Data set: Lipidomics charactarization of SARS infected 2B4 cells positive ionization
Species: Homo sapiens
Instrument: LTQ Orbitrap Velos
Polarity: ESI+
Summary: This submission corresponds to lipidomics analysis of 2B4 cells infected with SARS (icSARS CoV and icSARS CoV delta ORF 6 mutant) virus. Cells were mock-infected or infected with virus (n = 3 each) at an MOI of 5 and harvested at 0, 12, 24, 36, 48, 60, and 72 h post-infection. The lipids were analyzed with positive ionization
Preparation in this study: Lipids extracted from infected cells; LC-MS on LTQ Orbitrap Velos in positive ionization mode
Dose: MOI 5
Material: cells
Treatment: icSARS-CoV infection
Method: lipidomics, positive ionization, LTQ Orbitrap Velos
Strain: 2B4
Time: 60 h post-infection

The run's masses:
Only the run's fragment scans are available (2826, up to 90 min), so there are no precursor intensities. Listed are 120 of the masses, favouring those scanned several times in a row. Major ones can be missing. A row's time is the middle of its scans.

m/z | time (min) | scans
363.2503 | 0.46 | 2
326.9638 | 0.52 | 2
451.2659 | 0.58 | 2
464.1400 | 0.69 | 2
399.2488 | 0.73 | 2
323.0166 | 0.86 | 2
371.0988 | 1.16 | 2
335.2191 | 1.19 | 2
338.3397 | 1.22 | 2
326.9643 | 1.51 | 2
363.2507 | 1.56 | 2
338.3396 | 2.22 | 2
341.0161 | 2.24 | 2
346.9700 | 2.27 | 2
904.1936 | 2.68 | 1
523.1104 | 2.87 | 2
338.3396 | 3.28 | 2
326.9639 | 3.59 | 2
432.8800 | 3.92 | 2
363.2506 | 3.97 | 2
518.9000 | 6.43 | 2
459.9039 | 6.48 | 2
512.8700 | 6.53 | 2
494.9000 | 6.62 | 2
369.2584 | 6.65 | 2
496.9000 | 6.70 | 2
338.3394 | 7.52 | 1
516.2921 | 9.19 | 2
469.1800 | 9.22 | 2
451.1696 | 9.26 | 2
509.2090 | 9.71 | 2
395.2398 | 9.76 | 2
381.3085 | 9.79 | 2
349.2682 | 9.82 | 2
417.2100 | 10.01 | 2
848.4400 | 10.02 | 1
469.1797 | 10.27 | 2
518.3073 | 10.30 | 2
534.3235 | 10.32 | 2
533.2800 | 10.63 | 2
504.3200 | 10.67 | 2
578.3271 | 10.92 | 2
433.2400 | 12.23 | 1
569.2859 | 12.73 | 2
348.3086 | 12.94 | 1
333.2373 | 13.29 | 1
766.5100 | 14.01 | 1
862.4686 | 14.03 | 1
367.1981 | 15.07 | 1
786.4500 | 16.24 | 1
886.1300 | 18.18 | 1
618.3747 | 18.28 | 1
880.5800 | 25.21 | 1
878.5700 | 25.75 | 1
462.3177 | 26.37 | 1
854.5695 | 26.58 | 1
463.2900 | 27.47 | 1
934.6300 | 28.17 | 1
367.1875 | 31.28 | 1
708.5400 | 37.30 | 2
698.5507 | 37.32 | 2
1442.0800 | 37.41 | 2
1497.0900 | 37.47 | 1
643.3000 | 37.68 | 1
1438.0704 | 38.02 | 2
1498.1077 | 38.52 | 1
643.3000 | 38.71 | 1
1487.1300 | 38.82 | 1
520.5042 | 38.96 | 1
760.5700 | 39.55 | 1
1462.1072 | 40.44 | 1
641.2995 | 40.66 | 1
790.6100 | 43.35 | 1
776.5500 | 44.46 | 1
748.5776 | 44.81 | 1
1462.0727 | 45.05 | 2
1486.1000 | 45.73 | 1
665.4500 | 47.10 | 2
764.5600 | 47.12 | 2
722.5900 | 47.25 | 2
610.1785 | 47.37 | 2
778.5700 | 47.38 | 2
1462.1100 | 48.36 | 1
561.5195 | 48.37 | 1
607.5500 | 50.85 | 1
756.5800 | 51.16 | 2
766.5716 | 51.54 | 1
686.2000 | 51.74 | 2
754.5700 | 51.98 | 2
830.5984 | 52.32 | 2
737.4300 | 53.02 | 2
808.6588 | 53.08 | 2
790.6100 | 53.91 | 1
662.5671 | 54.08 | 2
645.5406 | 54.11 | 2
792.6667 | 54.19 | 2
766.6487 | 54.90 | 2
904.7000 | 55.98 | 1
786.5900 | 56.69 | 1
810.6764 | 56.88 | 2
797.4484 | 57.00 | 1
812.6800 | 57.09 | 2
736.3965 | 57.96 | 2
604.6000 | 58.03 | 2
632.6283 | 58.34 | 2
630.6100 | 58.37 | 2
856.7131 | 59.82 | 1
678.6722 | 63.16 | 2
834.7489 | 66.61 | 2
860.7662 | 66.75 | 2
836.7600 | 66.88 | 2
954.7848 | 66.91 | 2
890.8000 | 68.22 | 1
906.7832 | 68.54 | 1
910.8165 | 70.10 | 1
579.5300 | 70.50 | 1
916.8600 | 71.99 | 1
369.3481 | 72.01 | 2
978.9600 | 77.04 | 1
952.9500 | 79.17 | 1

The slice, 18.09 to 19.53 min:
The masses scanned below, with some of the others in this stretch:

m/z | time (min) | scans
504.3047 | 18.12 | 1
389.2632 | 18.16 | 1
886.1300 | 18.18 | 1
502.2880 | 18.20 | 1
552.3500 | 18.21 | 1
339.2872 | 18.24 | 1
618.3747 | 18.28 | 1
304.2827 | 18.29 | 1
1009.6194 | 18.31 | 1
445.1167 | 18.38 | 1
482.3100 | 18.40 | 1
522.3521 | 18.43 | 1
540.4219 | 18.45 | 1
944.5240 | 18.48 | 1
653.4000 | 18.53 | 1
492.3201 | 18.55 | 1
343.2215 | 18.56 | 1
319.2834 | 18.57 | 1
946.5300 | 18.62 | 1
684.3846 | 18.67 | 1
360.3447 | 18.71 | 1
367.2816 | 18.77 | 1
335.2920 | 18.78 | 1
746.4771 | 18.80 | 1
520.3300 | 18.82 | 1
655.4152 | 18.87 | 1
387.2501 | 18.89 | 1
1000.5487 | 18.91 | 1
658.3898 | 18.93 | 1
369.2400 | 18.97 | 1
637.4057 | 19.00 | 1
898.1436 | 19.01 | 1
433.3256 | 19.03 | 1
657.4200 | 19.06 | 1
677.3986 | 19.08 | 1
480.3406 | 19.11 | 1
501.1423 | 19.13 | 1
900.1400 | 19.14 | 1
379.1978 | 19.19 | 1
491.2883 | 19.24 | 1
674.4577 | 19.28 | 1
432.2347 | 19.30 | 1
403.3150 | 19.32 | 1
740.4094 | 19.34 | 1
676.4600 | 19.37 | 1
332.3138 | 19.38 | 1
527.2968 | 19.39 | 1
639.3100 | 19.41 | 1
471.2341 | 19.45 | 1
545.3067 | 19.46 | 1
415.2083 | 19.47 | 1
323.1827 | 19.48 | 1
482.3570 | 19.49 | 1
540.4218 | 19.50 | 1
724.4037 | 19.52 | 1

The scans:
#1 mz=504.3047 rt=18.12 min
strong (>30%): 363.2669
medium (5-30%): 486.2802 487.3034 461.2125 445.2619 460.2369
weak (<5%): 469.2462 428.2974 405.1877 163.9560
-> Tentatively the lipid LPE 20:3 (C25H46NO7P, [M+H]+). This scan alone may not settle the call. Estimated probability 0.57.

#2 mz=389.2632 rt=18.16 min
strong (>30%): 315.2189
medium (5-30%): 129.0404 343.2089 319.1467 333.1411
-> Ranked ion formulas (unconfirmed): C19H37N2O6+, score 0.14. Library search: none.

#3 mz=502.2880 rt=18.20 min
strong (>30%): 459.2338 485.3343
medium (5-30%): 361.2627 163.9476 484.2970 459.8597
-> Likely formula C23H46NO7P ([M+Na]+, ion C23H46NNaO7P+). Estimated probability 0.92. Class: Glycerophospholipids. This scan alone may not settle the call.

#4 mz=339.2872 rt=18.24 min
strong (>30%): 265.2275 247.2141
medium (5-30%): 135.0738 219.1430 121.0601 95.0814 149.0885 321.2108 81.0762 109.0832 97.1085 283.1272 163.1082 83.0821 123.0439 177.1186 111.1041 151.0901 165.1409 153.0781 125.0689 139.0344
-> Tentative composition C21H39O3+. This scan alone may not settle the call. Much of the strong signal is not assigned to this ion.

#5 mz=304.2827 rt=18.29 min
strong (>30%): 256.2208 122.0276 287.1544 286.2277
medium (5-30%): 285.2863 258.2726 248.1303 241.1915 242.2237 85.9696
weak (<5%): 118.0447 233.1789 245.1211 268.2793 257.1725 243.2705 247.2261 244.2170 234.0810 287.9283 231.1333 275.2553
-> Tentative composition C17H38NO3+. This scan alone may not settle the call. Much of the strong signal is not assigned to this ion.

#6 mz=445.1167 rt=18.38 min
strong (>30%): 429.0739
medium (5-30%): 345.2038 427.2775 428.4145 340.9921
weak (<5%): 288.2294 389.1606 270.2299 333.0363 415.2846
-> Reads as siloxane background ion. This scan alone may not settle the call. Estimated probability 0.92.

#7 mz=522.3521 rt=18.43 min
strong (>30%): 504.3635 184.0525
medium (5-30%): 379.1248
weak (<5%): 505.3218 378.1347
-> Ion formula C26H53NO7P+; adduct and structure open. This scan alone may not settle the call. Much of the strong signal is not assigned to this ion.

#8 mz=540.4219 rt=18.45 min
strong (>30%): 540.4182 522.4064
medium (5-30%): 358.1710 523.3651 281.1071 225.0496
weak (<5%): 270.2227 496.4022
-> Tentative composition C31H58NO6+. This scan alone may not settle the call.

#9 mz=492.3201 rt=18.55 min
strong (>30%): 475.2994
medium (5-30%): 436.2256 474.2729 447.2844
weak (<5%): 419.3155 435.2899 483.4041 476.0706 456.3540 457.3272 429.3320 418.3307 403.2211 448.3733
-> Tentative composition C28H47NO4P+. Another ion of the same compound would help confirm this. Estimated probability 0.79.
Annotated peaks:
- 475.2994 = C28H44O4P+

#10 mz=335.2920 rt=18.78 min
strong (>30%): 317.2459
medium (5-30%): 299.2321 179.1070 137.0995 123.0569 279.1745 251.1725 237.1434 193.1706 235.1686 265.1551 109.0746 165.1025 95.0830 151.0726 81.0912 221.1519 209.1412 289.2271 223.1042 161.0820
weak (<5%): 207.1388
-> Tentative composition C22H39O2+. This scan alone may not settle the call. Much of the strong signal is not assigned to this ion.

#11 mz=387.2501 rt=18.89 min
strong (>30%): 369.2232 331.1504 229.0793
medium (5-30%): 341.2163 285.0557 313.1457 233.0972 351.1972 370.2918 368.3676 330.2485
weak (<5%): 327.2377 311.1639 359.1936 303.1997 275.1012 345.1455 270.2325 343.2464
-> Tentative composition C22H36NaO4+. This scan alone may not settle the call. Much of the strong signal is not assigned to this ion.

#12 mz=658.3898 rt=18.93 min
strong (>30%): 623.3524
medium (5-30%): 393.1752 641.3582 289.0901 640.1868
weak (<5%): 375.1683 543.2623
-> Likely formula C37H52O9 ([M+NH4]+, ion C37H56NO9+). This scan alone may not settle the call. Estimated probability 0.79.
Annotated peaks:
- 641.3582 = C37H53O9+
- 623.3524 = C37H51O8+
- 289.0901 = C12H17O8+

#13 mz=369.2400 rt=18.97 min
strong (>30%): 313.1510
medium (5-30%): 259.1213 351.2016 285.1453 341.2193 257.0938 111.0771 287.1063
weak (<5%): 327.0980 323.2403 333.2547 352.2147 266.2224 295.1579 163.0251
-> Tentative composition C24H33O3+. This scan alone may not settle the call. Much of the strong signal is not assigned to this ion.

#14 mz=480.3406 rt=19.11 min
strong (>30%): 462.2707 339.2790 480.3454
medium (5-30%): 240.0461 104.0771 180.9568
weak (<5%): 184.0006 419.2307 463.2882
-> Ion formula C24H51NO6P+; adduct and structure open. This scan alone may not settle the call.

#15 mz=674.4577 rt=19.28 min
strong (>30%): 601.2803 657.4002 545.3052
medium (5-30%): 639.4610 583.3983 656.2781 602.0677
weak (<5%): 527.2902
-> Tentative composition C39H64NO8+. This scan alone may not settle the call. Much of the strong signal is not assigned to this ion.

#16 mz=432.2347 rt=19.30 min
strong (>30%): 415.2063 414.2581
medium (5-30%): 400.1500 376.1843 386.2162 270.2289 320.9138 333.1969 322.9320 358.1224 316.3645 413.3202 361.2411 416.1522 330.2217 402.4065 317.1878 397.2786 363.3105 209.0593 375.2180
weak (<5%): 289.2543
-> Tentative composition C24H34NO6+. This scan alone may not settle the call.

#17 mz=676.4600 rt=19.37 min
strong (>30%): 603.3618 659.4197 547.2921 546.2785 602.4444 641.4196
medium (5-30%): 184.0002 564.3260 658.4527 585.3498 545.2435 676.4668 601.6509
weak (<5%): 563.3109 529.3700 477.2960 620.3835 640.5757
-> Precursor loses H2O to 658.4527, H2O + NH3 to 641.4196. Ranked ion formulas (unconfirmed): C42H62NO6+, score 0.08. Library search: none.

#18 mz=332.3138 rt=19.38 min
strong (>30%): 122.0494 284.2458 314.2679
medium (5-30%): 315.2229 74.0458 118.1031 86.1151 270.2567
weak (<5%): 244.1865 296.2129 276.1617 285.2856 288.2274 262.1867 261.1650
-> Tentative composition C19H42NO3+. This scan alone may not settle the call.

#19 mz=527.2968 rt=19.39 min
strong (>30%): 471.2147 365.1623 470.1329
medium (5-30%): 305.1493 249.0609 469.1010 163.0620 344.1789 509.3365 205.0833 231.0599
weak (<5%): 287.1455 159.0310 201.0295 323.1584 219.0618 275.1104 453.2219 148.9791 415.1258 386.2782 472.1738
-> Tentative composition C31H43O7+. This scan alone may not settle the call.

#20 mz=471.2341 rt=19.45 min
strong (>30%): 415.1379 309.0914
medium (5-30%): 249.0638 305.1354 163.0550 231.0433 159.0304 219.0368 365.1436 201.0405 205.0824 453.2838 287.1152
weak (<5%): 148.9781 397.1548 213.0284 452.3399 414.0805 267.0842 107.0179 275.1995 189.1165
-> Ion formula C27H35O7+; adduct and structure open. This scan alone may not settle the call. Much of the strong signal is not assigned to this ion.

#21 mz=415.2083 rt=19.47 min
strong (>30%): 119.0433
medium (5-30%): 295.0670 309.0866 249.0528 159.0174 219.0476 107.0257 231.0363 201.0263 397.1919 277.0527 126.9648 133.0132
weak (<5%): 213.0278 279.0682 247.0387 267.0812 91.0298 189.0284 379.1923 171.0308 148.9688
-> Tentative composition C24H31O6+. This scan alone may not settle the call. Much of the strong signal is not assigned to this ion.

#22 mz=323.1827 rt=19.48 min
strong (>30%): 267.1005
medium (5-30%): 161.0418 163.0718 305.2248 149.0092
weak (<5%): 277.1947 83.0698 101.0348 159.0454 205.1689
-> Tentative composition C18H27O5+. This scan alone may not settle the call. Much of the strong signal is not assigned to this ion.

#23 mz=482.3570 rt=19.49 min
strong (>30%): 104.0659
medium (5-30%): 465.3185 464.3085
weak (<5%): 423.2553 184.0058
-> Tentative composition C24H53NO6P+. This scan alone may not settle the call. Much of the strong signal is not assigned to this ion.

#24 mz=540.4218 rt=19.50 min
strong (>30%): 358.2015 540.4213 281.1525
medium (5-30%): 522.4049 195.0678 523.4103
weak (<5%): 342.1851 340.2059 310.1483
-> Tentative composition C31H58NO6+. This scan alone may not settle the call.

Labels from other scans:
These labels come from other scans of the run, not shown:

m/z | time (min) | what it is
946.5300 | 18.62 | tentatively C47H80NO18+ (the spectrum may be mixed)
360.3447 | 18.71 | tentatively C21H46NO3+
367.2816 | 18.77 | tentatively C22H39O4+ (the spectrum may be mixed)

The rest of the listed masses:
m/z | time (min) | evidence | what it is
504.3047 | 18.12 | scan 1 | tentatively LPE 20:3, C25H46NO7P [M+H]+
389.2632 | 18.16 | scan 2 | no label
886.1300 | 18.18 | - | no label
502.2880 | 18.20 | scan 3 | probably C23H46NO7P [M+Na]+
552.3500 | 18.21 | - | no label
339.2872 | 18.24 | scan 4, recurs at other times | tentatively C21H39O3+ (the spectrum may be mixed) (perhaps background, or a peak's tail)
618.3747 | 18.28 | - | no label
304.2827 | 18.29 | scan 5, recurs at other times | tentatively C17H38NO3+ (the spectrum may be mixed) (perhaps background, or a peak's tail)
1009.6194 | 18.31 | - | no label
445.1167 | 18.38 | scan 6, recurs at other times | probably a siloxane background ion (perhaps background, or a peak's tail)
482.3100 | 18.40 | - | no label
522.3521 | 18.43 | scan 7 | probably C26H53NO7P+ (the spectrum may be mixed)
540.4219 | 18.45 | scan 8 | tentatively C31H58NO6+
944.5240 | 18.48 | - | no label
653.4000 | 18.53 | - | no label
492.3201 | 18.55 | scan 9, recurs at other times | tentatively C28H47NO4P+ (perhaps background, or a peak's tail)
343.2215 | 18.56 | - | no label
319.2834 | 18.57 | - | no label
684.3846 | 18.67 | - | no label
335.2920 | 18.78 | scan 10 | tentatively C22H39O2+ (the spectrum may be mixed)
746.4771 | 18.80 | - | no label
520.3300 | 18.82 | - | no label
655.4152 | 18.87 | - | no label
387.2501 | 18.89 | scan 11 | tentatively C22H36NaO4+ (the spectrum may be mixed)
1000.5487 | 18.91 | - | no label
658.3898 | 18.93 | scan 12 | probably C37H52O9 [M+NH4]+
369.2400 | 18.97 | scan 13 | tentatively C24H33O3+ (the spectrum may be mixed)
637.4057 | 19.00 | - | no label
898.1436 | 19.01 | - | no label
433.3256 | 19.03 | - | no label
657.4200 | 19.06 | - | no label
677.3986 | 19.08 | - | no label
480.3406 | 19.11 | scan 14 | probably C24H51NO6P+
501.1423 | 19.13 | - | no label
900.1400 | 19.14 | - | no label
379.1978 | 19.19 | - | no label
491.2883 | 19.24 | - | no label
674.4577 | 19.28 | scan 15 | tentatively C39H64NO8+ (the spectrum may be mixed)
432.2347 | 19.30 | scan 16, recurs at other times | tentatively C24H34NO6+ (perhaps background, or a peak's tail)
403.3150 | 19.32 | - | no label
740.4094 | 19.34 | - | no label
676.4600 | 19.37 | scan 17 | no label
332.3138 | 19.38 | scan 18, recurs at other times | tentatively C19H42NO3+ (perhaps background, or a peak's tail)
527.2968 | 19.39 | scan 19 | tentatively C31H43O7+
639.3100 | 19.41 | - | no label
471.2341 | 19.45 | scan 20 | probably C27H35O7+ (the spectrum may be mixed)
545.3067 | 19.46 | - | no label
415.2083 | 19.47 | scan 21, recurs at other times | tentatively C24H31O6+ (the spectrum may be mixed) (perhaps background, or a peak's tail)
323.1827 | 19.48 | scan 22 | tentatively C18H27O5+ (the spectrum may be mixed)
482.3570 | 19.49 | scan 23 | tentatively C24H53NO6P+ (the spectrum may be mixed)
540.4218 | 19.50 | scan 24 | tentatively C31H58NO6+
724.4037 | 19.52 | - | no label